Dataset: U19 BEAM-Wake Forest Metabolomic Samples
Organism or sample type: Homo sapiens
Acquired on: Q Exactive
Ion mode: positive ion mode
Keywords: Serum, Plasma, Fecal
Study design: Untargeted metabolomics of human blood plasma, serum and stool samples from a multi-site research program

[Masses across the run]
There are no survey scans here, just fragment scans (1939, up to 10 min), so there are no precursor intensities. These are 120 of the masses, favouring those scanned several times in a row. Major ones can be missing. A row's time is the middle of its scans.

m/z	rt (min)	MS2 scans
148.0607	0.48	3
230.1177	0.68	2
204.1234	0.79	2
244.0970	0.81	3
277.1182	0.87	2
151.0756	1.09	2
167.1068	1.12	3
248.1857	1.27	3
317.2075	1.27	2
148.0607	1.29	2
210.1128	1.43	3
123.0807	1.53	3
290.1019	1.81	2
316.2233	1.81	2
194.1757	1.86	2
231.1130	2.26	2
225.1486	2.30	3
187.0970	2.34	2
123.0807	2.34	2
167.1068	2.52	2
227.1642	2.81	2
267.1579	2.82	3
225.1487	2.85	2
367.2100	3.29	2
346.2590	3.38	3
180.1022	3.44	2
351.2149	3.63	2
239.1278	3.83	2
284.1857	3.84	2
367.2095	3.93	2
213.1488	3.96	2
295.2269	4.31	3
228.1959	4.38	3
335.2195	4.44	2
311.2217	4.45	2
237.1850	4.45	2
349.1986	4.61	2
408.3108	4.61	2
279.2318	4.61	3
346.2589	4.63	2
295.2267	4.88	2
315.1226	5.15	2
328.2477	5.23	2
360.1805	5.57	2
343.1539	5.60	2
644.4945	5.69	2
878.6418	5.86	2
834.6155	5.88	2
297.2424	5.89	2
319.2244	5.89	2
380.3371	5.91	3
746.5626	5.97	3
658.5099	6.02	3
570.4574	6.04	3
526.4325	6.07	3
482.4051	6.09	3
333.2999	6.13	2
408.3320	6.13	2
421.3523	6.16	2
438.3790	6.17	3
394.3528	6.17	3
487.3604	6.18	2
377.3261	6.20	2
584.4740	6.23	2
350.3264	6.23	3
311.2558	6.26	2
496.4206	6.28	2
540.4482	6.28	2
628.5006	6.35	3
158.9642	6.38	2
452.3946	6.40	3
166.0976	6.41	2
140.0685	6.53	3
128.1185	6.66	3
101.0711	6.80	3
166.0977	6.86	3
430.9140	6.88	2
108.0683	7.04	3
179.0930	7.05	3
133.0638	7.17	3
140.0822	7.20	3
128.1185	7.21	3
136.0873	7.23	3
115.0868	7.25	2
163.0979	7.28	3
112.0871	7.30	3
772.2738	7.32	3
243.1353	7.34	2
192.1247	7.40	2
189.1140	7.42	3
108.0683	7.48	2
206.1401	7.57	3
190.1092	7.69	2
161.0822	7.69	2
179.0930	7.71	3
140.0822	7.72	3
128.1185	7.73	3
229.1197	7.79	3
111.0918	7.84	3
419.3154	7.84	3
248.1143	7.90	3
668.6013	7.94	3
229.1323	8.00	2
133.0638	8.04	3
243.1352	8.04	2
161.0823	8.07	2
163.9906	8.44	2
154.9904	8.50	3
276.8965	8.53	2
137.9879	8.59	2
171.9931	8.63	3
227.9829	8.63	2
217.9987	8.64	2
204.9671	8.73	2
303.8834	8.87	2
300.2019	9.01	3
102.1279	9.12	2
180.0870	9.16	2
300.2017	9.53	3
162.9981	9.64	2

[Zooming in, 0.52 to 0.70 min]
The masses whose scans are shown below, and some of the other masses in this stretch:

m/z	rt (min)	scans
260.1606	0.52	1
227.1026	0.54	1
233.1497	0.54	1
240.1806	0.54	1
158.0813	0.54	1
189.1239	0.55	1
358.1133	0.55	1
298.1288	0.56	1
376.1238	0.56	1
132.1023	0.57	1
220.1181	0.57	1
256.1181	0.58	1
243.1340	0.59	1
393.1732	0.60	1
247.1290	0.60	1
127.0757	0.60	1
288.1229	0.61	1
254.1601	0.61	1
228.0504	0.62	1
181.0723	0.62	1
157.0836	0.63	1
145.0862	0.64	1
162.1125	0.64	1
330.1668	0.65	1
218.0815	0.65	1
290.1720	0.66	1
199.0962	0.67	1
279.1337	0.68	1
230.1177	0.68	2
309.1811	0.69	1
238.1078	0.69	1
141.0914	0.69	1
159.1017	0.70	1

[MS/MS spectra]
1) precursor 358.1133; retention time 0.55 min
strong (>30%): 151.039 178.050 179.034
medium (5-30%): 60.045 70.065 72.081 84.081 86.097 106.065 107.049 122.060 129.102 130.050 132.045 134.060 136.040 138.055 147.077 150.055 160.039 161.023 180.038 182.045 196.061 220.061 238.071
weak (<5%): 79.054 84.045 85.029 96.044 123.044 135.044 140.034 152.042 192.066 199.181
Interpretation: Ion formula C15H20NO9+; adduct and structure open. Likely class: Carboxylic acids and derivatives.
Peak assignments: 60.045: C2H6NO+; 70.065: C4H8N+; 72.081: C4H10N+; 79.054: C6H7+; 84.045: C4H6NO+; 84.081: C5H10N+; 86.097: C5H12N+; 106.065: C7H8N+; 107.049: C7H7O+; 122.060: C7H8NO+; 130.050: C5H8NO3+; 132.045: C8H6NO+; 134.060: C8H8NO+; 136.040: C7H6NO2+; 138.055: C7H8NO2+; 140.034: C6H6NO3+; 150.055: C8H8NO2+; 151.039: C8H7O3+; 160.039: C9H6NO2+ loss of C6H14O7; 161.023: C9H5O3+ loss of C6H15NO6; 178.050: C9H8NO3+ loss of C6H12O6; 179.034: C9H7O4+ loss of C6H13NO5; 182.045: C8H8NO4+ loss of C7H12O5; 196.061: C9H10NO4+ loss of C6H10O5; 220.061: C11H10NO4+ loss of C4H10O5; 238.071: C11H12NO5+ loss of C4H8O4

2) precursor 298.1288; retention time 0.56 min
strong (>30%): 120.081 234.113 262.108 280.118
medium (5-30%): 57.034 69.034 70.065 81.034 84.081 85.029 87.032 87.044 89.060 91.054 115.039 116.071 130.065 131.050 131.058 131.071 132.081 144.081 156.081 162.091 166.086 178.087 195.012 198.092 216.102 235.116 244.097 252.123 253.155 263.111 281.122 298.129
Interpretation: Ion C14H20NO6+, likely [M+H]+ of C14H19NO6; structure open. Likely class: Carboxylic acids and derivatives.
Peak assignments: 57.034: C3H5O+; 69.034: C4H5O+; 70.065: C4H8N+; 81.034: C5H5O+; 84.081: C5H10N+; 85.029: C4H5O2+; 87.044: C4H7O2+; 89.060: C4H9O2+; 91.054: C7H7+; 115.039: C5H7O3+ loss of C9H13NO3; 116.071: C5H10NO2+ loss of C9H10O4; 120.081: C8H10N+ loss of C6H10O6; 130.065: C9H8N+ loss of C5H12O6; 131.050: C9H7O+ loss of C5H13NO5; 131.071: C6H11O3+ loss of C8H9NO3; 132.081: C9H10N+ loss of C5H10O6; 144.081: C10H10N+ loss of C4H10O6; 156.081: C11H10N+; 162.091: C10H12NO+ loss of C4H8O5; 166.086: C9H12NO2+ loss of C5H8O4; 178.087: C10H12NO2+ loss of C4H8O4; 198.092: C13H12NO+; 216.102: C13H14NO2+; 234.113: C13H16NO3+ loss of CH2O2 + H2O; 244.097: C14H14NO3+ loss of 3 H2O; 252.123: C13H18NO4+ loss of CH2O2; 262.108: C14H16NO4+ loss of 2 H2O; 280.118: C14H18NO5+ loss of H2O; 298.129: precursor
Structure candidates for C14H19NO6 [M+H]+, most likely first: O=C(O)C(Cc1ccccc1)NCC1(O)OCC(O)C1O, p=0.24; O=C(O)C(Cc1ccccc1)NCC(=O)C(O)C(O)CO, p=0.19; none of these, p=0.57

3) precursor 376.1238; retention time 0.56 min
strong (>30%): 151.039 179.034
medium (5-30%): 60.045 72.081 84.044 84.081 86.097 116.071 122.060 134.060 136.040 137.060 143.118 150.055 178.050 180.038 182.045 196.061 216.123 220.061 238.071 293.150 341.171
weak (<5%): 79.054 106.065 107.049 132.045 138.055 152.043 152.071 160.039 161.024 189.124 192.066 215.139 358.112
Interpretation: Ion formula C15H22NO10+; adduct and structure open.
Peak assignments: 60.045: C2H6NO+; 72.081: C4H10N+; 79.054: C6H7+; 84.044: C4H6NO+; 84.081: C5H10N+; 86.097: C5H12N+; 106.065: C7H8N+; 116.071: C5H10NO2+; 122.060: C7H8NO+; 134.060: C8H8NO+; 136.040: C7H6NO2+; 137.060: C8H9O2+; 138.055: C7H8NO2+; 150.055: C8H8NO2+; 151.039: C8H7O3+; 152.071: C8H10NO2+; 160.039: C9H6NO2+; 161.024: C9H5O3+; 178.050: C9H8NO3+ loss of C6H14O7; 179.034: C9H7O4+ loss of C6H15NO6; 182.045: C8H8NO4+ loss of C7H14O6; 196.061: C9H10NO4+ loss of C6H12O6; 216.123: C10H18NO4+ loss of C5H4O6; 238.071: C11H12NO5+ loss of C4H10O5

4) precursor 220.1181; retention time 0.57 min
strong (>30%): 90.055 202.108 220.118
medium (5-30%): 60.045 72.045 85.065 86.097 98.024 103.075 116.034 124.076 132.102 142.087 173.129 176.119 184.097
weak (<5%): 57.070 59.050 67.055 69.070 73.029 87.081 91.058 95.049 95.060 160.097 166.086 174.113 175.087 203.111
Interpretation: Level 3: C9H17NO5 | [M+H]+ | pantothenic acid or isomer | CC(C)(CO)C(O)C(=O)NCCC(=O)O. Compound class: Organooxygen compounds.
Peak assignments: 57.070: C4H9+ loss of C5H9NO5; 59.050: C3H7O+ loss of C6H11NO4; 67.055: C5H7+ loss of C4H11NO5; 69.070: C5H9+ loss of C4H9NO5; 72.045: C3H6NO+ loss of C6H12O4; 73.029: C3H5O2+ loss of C6H13NO3; 85.065: C5H9O+ loss of C4H9NO4; 86.097: C5H12N+ loss of C4H6O5; 87.081: C5H11O+ loss of C4H7NO4; 90.055: C3H8NO2+ loss of C6H10O3; 95.049: C6H7O+; 98.024: C4H4NO2+; 103.075: C5H11O2+ loss of C4H7NO3; 116.034: C4H6NO3+ loss of C5H12O2; 124.076: C7H10NO+; 142.087: C7H12NO2+ loss of C2H6O3; 160.097: C7H14NO3+ loss of C2H4O2; 166.086: C9H12NO2+ loss of 3 H2O; 174.113: C8H16NO3+ loss of CH2O2; 184.097: C9H14NO3+ loss of 2 H2O; 202.108: C9H16NO4+ loss of H2O; 220.118: precursor

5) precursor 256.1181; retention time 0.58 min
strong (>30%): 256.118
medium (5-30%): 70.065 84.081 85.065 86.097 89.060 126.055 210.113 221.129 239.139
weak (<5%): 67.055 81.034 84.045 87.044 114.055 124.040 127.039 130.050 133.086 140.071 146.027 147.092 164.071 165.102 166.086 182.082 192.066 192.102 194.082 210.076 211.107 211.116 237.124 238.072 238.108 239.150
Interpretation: Ion C12H18NO5+, likely [M+H]+ of C12H17NO5; structure open.
Peak assignments: 67.055: C5H7+ loss of C7H11NO5; 70.065: C4H8N+ loss of C8H10O5; 81.034: C5H5O+ loss of C7H13NO4; 84.045: C4H6NO+ loss of C8H12O4; 84.081: C5H10N+ loss of C7H8O5; 85.065: C5H9O+ loss of C7H9NO4; 86.097: C5H12N+ loss of C7H6O5; 87.044: C4H7O2+ loss of C8H11NO3; 89.060: C4H9O2+ loss of C8H9NO3; 114.055: C5H8NO2+ loss of C7H10O3; 124.040: C6H6NO2+ loss of C6H12O3; 126.055: C6H8NO2+ loss of C6H10O3; 127.039: C6H7O3+ loss of C6H11NO2; 130.050: C5H8NO3+ loss of C7H10O2; 133.086: C6H13O3+ loss of C6H5NO2; 140.071: C7H10NO2+ loss of C5H8O3; 164.071: C9H10NO2+ loss of C3H8O3; 166.086: C9H12NO2+ loss of C3H6O3; 182.082: C9H12NO3+ loss of C3H6O2; 192.066: C10H10NO3+; 192.102: C11H14NO2+ loss of CH2O2 + H2O; 194.082: C10H12NO3+ loss of C2H6O2; 210.076: C10H12NO4+ loss of C2H6O; 210.113: C11H16NO3+ loss of CH2O2; 238.108: C12H16NO4+ loss of H2O; 256.118: precursor

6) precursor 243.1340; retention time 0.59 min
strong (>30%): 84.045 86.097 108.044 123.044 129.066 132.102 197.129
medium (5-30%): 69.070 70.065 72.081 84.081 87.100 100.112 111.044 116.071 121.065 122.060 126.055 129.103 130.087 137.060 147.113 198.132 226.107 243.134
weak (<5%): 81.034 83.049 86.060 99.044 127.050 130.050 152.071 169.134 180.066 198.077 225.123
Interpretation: Ion formula C11H19N2O4+; adduct and structure open.
Peak assignments: 69.070: C5H9+ loss of C6H10N2O4; 70.065: C4H8N+ loss of C7H11NO4; 72.081: C4H10N+ loss of C7H9NO4; 81.034: C5H5O+ loss of C6H14N2O3; 84.045: C4H6NO+ loss of C7H13NO3; 84.081: C5H10N+ loss of C6H9NO4; 86.060: C4H8NO+ loss of C7H11NO3; 86.097: C5H12N+ loss of C6H7NO4; 99.044: C5H7O2+ loss of C6H12N2O2; 100.112: C6H14N+ loss of C5H5NO4; 108.044: C6H6NO+ loss of C5H13NO3; 111.044: C6H7O2+ loss of C5H12N2O2; 116.071: C5H10NO2+ loss of C6H9NO2; 121.065: C8H9O+ loss of C3H10N2O3; 122.060: C7H8NO+ loss of C4H11NO3; 123.044: C7H7O2+ loss of C4H12N2O2; 126.055: C6H8NO2+ loss of C5H11NO2; 127.050: C5H7N2O2+ loss of C6H12O2; 129.066: C5H9N2O2+ loss of C6H10O2; 129.103: C6H13N2O+ loss of C5H6O3; 130.050: C5H8NO3+ loss of C6H11NO; 130.087: C6H12NO2+ loss of C5H7NO2; 132.102: C6H14NO2+ loss of C5H5NO2; 137.060: C8H9O2+ loss of C3H10N2O2; 147.113: C6H15N2O2+ loss of C5H4O2; 169.134: C9H17N2O+ loss of C2H2O3; 197.129: C10H17N2O2+ loss of CH2O2; 198.077: C9H12NO4+ loss of C2H7N; 225.123: C11H17N2O3+ loss of H2O; 226.107: C11H16NO4+ loss of NH3; 243.134: precursor

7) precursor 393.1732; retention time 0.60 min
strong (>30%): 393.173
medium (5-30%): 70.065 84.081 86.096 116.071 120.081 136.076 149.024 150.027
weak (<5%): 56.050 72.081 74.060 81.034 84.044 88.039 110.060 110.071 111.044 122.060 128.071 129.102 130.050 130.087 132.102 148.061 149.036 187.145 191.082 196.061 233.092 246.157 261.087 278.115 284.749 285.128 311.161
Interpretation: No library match. No confident formula. Small ions: 148.061 C5H10NO4+, 136.076 C8H10NO+, 132.102 C6H14NO2+, 130.087 C6H12NO2+, 130.050 C5H8NO3+, 129.102 C6H13N2O+, 128.071 C6H10NO2+, 122.060 C7H8NO+, 120.081 C8H10N+, 116.071 C5H10NO2+, 111.044 C6H7O2+, 110.071 C5H8N3+, 110.060 C6H8NO+, 88.039 C3H6NO2+, 86.096 C5H12N+, 84.081 C5H10N+, 84.044 C4H6NO+, 81.034 C5H5O+, 74.060 C3H8NO+, 72.081 C4H10N+, 70.065 C4H8N+, 56.050 C3H6N+.

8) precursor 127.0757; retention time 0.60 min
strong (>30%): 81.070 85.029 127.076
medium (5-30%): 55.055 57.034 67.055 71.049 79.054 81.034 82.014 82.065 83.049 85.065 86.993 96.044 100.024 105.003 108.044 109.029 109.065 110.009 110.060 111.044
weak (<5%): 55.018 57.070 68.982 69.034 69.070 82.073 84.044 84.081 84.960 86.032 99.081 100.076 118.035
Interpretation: Ion C7H11O2+, likely [M+H]+ of C7H10O2; structure open.
Peak assignments: 55.018: C3H3O+ loss of C4H8O; 55.055: C4H7+ loss of C3H4O2; 57.034: C3H5O+ loss of C4H6O; 67.055: C5H7+ loss of C2H4O2; 69.034: C4H5O+ loss of C3H6O; 71.049: C4H7O+ loss of C3H4O; 79.054: C6H7+ loss of CH4O2; 81.034: C5H5O+ loss of C2H6O; 81.070: C6H9+ loss of CH2O2; 83.049: C5H7O+ loss of C2H4O; 85.029: C4H5O2+ loss of C3H6; 85.065: C5H9O+ loss of C2H2O; 99.081: C6H11O+ loss of CO; 109.065: C7H9O+ loss of H2O; 111.044: C6H7O2+ loss of CH4; 127.076: precursor
Structure candidates for C7H10O2 [M+H]+, most likely first: 2-oxohept-3-enal, CCCC=CC(=O)C=O, p=0.04; 5-propylfuran-3-one, CCCC1=CC(=O)CO1, p=0.04; 2-propylbut-2-enedial, CCCC(C=O)=CC=O, p=0.04; 4-oxohept-2-enal, CCCC(=O)C=CC=O, p=0.04; none of these, p=0.84

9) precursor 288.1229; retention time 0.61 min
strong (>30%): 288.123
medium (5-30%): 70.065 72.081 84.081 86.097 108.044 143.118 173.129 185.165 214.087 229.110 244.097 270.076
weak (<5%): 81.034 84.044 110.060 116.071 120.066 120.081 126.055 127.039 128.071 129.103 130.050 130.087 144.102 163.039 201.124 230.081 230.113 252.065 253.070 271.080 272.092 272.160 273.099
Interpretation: Ion formula probably C16H18NO4+.
Peak assignments: 70.065: C4H8N+; 72.081: C4H10N+; 81.034: C5H5O+; 84.044: C4H6NO+; 84.081: C5H10N+; 86.097: C5H12N+; 108.044: C6H6NO+ loss of C10H12O3; 110.060: C6H8NO+ loss of C10H10O3; 116.071: C5H10NO2+ loss of C11H8O2; 120.066: C4H10NO3+ loss of C12H8O; 120.081: C8H10N+ loss of C8H8O4; 126.055: C6H8NO2+ loss of C10H10O2; 127.039: C6H7O3+ loss of C10H11NO; 128.071: C6H10NO2+ loss of C10H8O2; 130.050: C5H8NO3+ loss of C11H10O; 130.087: C6H12NO2+ loss of C10H6O2; 163.039: C9H7O3+ loss of C7H11NO; 214.087: C13H12NO2+ loss of C3H6O2; 229.110: C14H15NO2+•; 230.081: C13H12NO3+ loss of C3H6O; 244.097: C14H14NO3+ loss of C2H4O; 272.092: C15H14NO4+ loss of CH4; 273.099: C15H15NO4+•; 288.123: precursor

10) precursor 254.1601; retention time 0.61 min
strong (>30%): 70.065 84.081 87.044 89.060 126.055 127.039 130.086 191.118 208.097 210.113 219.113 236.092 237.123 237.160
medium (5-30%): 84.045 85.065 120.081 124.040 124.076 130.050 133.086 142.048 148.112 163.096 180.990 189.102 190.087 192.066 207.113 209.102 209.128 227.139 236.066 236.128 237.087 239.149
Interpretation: Ion formula probably C10H24NO6+. This scan alone may not settle the call.

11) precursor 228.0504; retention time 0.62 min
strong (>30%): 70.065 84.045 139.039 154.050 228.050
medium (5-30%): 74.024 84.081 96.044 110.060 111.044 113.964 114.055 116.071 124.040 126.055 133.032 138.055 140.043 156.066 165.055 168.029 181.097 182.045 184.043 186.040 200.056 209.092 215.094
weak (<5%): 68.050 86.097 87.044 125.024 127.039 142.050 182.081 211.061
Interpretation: Ion formula probably C9H10NO6+.
Peak assignments: 68.050: C4H6N+ loss of C5H4O6; 74.024: C2H4NO2+ loss of C7H6O4; 84.045: C4H6NO+ loss of C5H4O5; 96.044: C5H6NO+ loss of C4H4O5; 110.060: C6H8NO+ loss of C3H2O5; 111.044: C6H7O2+ loss of C3H3NO4; 114.055: C5H8NO2+ loss of C4H2O4; 124.040: C6H6NO2+ loss of C3H4O4; 126.055: C6H8NO2+ loss of C3H2O4; 138.055: C7H8NO2+ loss of C2H2O4; 139.039: C7H7O3+ loss of C2H3NO3; 154.050: C7H8NO3+ loss of C2H2O3; 156.066: C7H10NO3+ loss of C2O3; 168.029: C7H6NO4+ loss of C2H4O2; 182.045: C8H8NO4+ loss of CH2O2; 186.040: C7H8NO5+ loss of C2H2O; 200.056: C8H10NO5+ loss of CO; 228.050: precursor

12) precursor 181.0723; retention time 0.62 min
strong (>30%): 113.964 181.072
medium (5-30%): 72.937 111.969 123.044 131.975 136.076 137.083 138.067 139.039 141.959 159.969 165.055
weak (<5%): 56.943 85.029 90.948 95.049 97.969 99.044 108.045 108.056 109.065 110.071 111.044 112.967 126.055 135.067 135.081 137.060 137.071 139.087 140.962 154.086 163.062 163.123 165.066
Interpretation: Ion formula C7H9N4O2+; adduct and structure open.

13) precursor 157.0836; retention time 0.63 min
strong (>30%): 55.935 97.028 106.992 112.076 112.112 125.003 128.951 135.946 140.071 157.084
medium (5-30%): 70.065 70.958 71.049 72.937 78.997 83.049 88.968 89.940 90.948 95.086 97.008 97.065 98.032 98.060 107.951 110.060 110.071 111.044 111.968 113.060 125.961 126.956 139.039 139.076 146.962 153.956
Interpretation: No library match. No confident formula. Small ions: 113.060 C6H9O2+, 112.076 C6H10NO+, 111.044 C6H7O2+, 110.071 C5H8N3+, 110.060 C6H8NO+, 98.060 C5H8NO+, 97.028 C5H5O2+, 83.049 C5H7O+.

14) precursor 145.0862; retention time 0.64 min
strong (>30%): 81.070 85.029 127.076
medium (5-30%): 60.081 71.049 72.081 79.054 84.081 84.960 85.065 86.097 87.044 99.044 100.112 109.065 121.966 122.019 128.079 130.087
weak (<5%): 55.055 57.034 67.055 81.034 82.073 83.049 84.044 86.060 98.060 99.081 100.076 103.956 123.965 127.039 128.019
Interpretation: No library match. No confident formula. Precursor loses H2O to 127.076, 2 H2O to 109.065, C2H6O to 99.044, CH2O2 + H2O to 81.070. Small ions: 127.076 C7H11O2+, 99.044 C5H7O2+, 87.044 C4H7O2+, 85.065 C5H9O+, 85.029 C4H5O2+, 84.081 C5H10N+, 81.070 C6H9+, 79.054 C6H7+, 72.081 C4H10N+, 71.049 C4H7O+.

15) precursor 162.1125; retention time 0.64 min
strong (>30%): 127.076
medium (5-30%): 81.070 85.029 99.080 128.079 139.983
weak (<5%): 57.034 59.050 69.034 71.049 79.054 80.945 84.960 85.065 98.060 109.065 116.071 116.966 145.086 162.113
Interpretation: Ion C7H16NO3+, likely [M+NH4]+ of C7H12O3; structure open.
Peak assignments: 81.070: C6H9+; 85.029: C4H5O2+; 99.080: C6H11O+ loss of CH5NO2; 109.065: C7H9O+ loss of 2 H2O + NH3; 127.076: C7H11O2+ loss of H2O + NH3; 162.113: precursor

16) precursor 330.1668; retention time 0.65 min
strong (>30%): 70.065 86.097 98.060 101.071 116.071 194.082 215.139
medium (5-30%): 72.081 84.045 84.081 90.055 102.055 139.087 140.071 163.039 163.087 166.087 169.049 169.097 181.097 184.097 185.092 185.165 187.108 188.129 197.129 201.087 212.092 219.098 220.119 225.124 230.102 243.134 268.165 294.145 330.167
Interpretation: Ion formula probably C14H24N3O6+.
Peak assignments: 70.065: C4H8N+; 72.081: C4H10N+; 84.045: C4H6NO+; 84.081: C5H10N+; 86.097: C5H12N+; 90.055: C3H8NO2+; 98.060: C5H8NO+; 101.071: C4H9N2O+; 102.055: C4H8NO2+; 116.071: C5H10NO2+; 139.087: C7H11N2O+ loss of C7H13NO5; 140.071: C7H10NO2+ loss of C7H14N2O4; 163.039: C9H7O3+; 163.087: C9H11N2O+ loss of C5H13NO5; 166.087: C9H12NO2+ loss of C5H12N2O4; 169.049: C8H9O4+ loss of C6H15N3O2; 169.097: C8H13N2O2+ loss of C6H11NO4; 181.097: C9H13N2O2+ loss of C5H11NO4; 184.097: C9H14NO3+ loss of C5H10N2O3; 185.092: C8H13N2O3+ loss of C6H11NO3; 185.165: C10H21N2O+ loss of C4H3NO5; 187.108: C8H15N2O3+ loss of C6H9NO3; 188.129: C9H18NO3+ loss of C5H6N2O3; 194.082: C10H12NO3+ loss of C4H12N2O3; 197.129: C10H17N2O2+ loss of C4H7NO4; 201.087: C8H13N2O4+ loss of C6H11NO2; 212.092: C10H14NO4+ loss of C4H10N2O2; 215.139: C10H19N2O3+ loss of C4H5NO3; 219.098: C8H15N2O5+ loss of C6H9NO; 220.119: C9H18NO5+ loss of C5H6N2O; 225.124: C11H17N2O3+ loss of C3H7NO3; 230.102: C10H16NO5+ loss of C4H8N2O; 243.134: C11H19N2O4+ loss of C3H5NO2; 268.165: C13H22N3O3+ loss of CH2O3; 294.145: C14H20N3O4+ loss of 2 H2O; 330.167: precursor

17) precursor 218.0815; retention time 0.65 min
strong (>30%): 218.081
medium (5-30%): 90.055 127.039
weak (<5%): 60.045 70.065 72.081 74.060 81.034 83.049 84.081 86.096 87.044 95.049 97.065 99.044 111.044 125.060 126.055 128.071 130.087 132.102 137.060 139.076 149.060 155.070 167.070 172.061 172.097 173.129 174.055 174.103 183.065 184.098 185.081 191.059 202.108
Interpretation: Ion formula probably C12H12NO3+. This ion alone may not settle the call.

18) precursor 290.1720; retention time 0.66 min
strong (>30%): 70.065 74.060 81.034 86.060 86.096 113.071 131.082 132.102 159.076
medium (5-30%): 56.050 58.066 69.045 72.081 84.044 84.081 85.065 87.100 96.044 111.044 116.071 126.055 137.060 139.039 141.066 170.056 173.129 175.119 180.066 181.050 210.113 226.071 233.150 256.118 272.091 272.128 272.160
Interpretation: Ion C12H24N3O5+, likely [M+H]+ of C12H23N3O5; structure open. Likely class: Carboxylic acids and derivatives.
Peak assignments: 56.050: C3H6N+; 58.066: C3H8N+; 69.045: C3H5N2+; 70.065: C4H8N+; 72.081: C4H10N+; 74.060: C3H8NO+; 81.034: C5H5O+; 84.044: C4H6NO+; 84.081: C5H10N+; 85.065: C5H9O+; 86.060: C4H8NO+; 86.096: C5H12N+; 96.044: C5H6NO+ loss of C7H18N2O4; 111.044: C6H7O2+ loss of C6H17N3O3; 113.071: C5H9N2O+ loss of C7H15NO4; 116.071: C5H10NO2+ loss of C7H14N2O3; 126.055: C6H8NO2+ loss of C6H16N2O3; 131.082: C5H11N2O2+ loss of C7H13NO3; 132.102: C6H14NO2+ loss of C6H10N2O3; 137.060: C8H9O2+; 139.039: C7H7O3+; 141.066: C6H9N2O2+ loss of C6H15NO3; 159.076: C6H11N2O3+ loss of C6H13NO2; 173.129: C8H17N2O2+ loss of C4H7NO3; 180.066: C9H10NO3+; 210.113: C11H16NO3+; 233.150: C10H21N2O4+ loss of C2H3NO; 272.160: C12H22N3O4+ loss of H2O
Structure candidates for C12H23N3O5 [M+H]+, most likely first: Gly-Thr-Leu, CC(C)CC(NC(=O)C(NC(=O)CN)C(C)O)C(=O)O, p=0.14; Gly-Thr-Ile, CCC(C)C(NC(=O)C(NC(=O)CN)C(C)O)C(=O)O, p=0.03; none of these, p=0.83

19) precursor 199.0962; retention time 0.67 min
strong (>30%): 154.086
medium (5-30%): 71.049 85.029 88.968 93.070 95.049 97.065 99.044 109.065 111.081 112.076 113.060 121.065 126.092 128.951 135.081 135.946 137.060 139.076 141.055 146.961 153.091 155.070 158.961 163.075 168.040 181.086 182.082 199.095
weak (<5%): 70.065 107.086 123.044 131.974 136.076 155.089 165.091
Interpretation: Ion formula probably C10H15O4+. This scan alone may not settle the call. Some main peaks are unassigned, so the spectrum may be mixed.

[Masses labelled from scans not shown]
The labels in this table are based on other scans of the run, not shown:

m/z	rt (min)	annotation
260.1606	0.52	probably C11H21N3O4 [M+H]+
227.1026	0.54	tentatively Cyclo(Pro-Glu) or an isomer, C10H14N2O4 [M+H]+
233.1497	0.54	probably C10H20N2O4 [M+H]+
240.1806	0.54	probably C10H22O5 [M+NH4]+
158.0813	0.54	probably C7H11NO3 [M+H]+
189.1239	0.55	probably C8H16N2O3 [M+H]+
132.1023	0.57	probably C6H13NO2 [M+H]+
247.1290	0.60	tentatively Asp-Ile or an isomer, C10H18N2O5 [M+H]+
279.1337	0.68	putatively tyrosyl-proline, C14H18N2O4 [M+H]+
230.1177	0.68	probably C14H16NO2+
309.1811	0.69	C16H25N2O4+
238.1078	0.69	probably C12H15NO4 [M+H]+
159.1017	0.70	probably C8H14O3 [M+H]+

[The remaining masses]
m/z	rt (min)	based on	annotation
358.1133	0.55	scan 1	C15H20NO9+
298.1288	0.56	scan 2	probably C14H19NO6 [M+H]+
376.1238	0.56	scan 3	C15H22NO10+
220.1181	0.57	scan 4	tentatively pantothenic acid or an isomer, C9H17NO5 [M+H]+
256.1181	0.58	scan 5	probably C12H17NO5 [M+H]+
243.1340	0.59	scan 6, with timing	probably [M+H-NH3]+ of the molecule that gives 260.1606 (C11H21N3O4)
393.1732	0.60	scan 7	unassigned
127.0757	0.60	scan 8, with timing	probably [M+H-H2O]+ of the molecule that gives 162.1125 (C7H12O3)
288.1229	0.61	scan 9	tentatively C16H18NO4+
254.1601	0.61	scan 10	tentatively C10H24NO6+
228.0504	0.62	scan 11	tentatively C9H10NO6+
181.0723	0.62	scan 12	probably C7H9N4O2+
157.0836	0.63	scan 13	unassigned
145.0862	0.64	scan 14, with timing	probably [M+H]+ of the molecule that gives 162.1125 (C7H12O3)
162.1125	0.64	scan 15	probably C7H12O3 [M+NH4]+
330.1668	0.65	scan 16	tentatively C14H24N3O6+
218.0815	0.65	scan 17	tentatively C12H12NO3+
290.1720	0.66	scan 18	probably C12H23N3O5 [M+H]+
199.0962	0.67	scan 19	tentatively C10H15O4+ (the spectrum may be mixed)
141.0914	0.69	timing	probably [M+H-H2O]+ of the molecule that gives 159.1017 (C8H14O3)

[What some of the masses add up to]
- At 0.52 min, 2 masses probably come from one molecule, C11H21N3O4: 260.1606 [M+H]+ and 243.1340 [M+H-NH3]+.
- At 0.64 min, 3 masses probably come from one molecule, C7H12O3: 162.1125 [M+NH4]+, 145.0862 [M+H]+ and 127.0757 [M+H-H2O]+.
- At 0.70 min, 2 masses probably come from one molecule, C8H14O3: 159.1017 [M+H]+ and 141.0914 [M+H-H2O]+.